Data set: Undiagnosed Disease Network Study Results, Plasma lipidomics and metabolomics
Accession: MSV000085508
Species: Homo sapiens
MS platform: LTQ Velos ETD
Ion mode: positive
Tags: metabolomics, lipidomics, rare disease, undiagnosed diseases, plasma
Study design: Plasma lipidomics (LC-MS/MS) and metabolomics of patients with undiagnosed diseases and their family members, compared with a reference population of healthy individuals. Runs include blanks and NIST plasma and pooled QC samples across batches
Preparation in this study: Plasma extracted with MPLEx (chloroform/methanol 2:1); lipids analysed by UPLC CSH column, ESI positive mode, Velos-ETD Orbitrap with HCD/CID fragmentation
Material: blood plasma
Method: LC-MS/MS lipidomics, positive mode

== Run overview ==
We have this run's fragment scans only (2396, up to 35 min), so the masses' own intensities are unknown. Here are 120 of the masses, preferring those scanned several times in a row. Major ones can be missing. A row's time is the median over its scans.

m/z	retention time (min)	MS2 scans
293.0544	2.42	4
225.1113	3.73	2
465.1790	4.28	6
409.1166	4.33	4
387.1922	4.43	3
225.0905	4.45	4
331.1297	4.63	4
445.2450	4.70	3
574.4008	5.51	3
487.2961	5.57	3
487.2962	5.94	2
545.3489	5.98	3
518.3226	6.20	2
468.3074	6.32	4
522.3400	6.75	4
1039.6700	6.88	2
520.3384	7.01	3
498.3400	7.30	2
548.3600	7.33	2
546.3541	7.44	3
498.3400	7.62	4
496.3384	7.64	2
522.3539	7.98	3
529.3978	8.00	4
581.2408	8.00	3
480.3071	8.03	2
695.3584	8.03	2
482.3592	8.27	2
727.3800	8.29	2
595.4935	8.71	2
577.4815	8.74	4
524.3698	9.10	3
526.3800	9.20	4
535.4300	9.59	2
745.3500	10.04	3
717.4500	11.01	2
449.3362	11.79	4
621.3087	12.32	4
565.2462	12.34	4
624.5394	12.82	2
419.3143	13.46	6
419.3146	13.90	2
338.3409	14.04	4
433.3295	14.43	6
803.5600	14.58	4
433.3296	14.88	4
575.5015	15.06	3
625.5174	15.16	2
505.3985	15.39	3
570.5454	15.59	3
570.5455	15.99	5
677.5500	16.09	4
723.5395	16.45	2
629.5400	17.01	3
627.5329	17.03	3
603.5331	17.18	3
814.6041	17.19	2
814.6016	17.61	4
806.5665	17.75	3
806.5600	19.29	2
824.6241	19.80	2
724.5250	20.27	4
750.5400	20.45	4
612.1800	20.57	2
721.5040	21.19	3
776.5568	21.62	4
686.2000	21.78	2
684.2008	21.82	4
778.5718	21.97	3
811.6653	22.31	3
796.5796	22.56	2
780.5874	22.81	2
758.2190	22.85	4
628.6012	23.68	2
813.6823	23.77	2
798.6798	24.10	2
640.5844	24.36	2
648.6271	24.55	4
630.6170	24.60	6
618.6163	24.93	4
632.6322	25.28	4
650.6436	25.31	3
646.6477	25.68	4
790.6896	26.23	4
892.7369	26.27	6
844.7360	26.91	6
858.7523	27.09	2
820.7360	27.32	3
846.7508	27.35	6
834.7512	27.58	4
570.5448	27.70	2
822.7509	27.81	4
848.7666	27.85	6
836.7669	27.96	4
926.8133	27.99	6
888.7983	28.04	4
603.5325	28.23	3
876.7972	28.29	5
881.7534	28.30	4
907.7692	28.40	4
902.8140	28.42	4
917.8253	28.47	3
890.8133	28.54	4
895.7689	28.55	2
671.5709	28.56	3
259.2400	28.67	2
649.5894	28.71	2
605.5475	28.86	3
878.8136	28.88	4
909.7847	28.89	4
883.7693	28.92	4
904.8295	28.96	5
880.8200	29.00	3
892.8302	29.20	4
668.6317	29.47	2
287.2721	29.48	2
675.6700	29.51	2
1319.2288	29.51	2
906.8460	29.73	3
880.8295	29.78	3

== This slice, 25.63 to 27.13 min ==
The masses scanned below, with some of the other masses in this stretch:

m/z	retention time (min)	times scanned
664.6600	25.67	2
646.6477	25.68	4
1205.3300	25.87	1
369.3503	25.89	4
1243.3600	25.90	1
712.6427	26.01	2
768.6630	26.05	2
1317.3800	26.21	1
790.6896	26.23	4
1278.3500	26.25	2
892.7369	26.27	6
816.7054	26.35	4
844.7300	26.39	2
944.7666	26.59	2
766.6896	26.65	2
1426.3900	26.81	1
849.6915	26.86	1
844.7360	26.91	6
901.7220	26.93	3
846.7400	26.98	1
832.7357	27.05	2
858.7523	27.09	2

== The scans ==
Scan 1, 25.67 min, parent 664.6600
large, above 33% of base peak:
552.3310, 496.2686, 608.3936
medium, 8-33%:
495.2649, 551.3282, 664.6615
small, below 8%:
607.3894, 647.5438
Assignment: Tentative composition C43H86NO3+. Much of the strong signal is not assigned to this ion.

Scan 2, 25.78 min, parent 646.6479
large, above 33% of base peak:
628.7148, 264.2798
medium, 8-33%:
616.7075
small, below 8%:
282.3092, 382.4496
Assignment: Ion formula C43H84NO2+; adduct and structure open. A better scan would help confirm this. Much of the strong signal is not assigned to this ion.

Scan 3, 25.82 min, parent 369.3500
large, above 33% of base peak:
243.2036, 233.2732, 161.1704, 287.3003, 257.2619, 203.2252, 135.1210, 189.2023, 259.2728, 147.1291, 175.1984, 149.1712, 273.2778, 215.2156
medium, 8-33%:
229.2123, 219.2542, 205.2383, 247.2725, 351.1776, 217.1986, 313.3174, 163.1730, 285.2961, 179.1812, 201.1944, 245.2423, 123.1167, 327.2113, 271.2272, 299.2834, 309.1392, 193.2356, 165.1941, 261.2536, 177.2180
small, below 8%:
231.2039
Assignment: Tentative composition C27H45+. A better scan would help confirm this. Much of the strong signal is not assigned to this ion.

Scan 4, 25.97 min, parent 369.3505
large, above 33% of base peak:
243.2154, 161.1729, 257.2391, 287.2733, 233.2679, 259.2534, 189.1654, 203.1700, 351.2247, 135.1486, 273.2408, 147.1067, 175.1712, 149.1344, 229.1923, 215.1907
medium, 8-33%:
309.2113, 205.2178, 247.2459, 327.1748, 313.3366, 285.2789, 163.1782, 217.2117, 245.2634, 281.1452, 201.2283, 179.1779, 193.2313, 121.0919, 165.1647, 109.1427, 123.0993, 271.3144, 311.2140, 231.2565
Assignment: Tentative composition C27H45+. A better scan would help confirm this. Much of the strong signal is not assigned to this ion.

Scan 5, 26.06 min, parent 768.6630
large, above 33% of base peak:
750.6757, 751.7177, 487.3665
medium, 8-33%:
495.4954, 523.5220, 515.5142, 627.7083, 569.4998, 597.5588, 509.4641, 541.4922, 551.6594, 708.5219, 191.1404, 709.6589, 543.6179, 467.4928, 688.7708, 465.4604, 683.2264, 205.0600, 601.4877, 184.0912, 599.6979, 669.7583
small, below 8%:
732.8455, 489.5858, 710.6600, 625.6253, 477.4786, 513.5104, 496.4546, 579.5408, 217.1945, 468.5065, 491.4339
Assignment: Tentative composition C53H86NO2+. A better scan would help confirm this.

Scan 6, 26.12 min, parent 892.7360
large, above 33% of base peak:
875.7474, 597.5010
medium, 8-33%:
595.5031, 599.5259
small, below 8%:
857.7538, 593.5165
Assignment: Tentative composition C57H98NO6+. A better scan would help confirm this. Much of the strong signal is not assigned to this ion.

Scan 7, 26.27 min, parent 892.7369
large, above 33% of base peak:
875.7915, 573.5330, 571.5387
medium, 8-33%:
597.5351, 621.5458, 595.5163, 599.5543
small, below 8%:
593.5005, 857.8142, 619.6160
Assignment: Tentative composition C57H98NO6+. A better scan would help confirm this.

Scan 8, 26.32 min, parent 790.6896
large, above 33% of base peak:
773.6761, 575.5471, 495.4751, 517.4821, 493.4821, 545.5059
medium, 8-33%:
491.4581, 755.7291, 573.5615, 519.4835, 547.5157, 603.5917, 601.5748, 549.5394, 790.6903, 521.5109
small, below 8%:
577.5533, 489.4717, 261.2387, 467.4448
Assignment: Ion formula C49H92NO6+; adduct and structure open. A better scan would help confirm this.

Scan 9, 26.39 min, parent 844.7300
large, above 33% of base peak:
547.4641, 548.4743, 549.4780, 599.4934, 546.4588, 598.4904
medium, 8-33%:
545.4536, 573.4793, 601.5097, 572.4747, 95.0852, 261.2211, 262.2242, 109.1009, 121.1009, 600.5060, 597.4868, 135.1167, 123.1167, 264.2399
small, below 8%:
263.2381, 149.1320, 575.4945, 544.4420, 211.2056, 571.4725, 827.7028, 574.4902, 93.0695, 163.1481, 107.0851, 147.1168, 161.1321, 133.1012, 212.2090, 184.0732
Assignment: Tentative composition C53H96NO6+. The selected precursor is its M+2 isotope peak.

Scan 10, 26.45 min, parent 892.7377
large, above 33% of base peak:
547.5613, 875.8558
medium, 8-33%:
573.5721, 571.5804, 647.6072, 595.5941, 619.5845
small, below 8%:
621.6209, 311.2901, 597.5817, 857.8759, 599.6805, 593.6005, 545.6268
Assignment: Tentative composition C57H98NO6+. A better scan would help confirm this.

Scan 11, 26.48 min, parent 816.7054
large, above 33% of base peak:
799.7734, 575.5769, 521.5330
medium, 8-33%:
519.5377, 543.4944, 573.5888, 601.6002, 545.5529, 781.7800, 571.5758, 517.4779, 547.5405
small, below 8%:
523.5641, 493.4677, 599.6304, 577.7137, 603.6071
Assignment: Tentative composition C51H94NO6+.

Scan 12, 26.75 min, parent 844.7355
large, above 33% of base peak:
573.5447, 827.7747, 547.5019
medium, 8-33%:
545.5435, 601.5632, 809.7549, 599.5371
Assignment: Ion formula C53H98NO6+; adduct and structure open. A better scan would help confirm this. Much of the strong signal is not assigned to this ion.

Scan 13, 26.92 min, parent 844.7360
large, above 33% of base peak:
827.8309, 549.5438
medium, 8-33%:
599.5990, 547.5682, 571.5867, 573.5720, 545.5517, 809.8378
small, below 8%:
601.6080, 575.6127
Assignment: Ion formula C53H98NO6+; adduct and structure open. A better scan would help confirm this.

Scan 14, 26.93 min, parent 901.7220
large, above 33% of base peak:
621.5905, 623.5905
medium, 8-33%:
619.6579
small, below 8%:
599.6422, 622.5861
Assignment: Ion formula C57H98NaO6+; adduct and structure open. A better scan would help confirm this.

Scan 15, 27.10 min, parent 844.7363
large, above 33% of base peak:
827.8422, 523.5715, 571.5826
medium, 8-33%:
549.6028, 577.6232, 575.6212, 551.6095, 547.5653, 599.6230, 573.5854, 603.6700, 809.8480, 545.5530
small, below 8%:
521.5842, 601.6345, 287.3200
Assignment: Ion formula C53H98NO6+; adduct and structure open. A better scan would help confirm this.

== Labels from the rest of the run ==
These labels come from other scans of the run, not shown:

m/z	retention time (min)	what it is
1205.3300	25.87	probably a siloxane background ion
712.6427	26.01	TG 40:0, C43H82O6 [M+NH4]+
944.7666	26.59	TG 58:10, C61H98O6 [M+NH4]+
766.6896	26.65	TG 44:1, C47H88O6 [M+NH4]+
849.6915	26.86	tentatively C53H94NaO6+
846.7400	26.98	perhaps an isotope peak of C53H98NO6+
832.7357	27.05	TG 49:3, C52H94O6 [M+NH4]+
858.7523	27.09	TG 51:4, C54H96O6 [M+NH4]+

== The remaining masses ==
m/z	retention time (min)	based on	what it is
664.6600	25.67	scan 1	tentatively C43H86NO3+ (the spectrum may be mixed)
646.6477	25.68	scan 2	probably C43H84NO2+ (the spectrum may be mixed)
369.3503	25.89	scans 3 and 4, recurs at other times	tentatively C27H45+ (the spectrum may be mixed) (perhaps background, or a peak's tail)
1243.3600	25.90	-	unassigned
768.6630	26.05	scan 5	tentatively C53H86NO2+
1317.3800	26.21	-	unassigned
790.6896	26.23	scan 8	probably C49H92NO6+
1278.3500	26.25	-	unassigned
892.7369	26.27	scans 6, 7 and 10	tentatively C57H98NO6+ (the spectrum may be mixed)
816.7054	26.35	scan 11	tentatively C51H94NO6+
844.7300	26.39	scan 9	perhaps an isotope peak of C53H96NO6+
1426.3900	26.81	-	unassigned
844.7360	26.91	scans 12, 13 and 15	probably C53H98NO6+ (the spectrum may be mixed)
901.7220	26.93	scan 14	probably C57H98NaO6+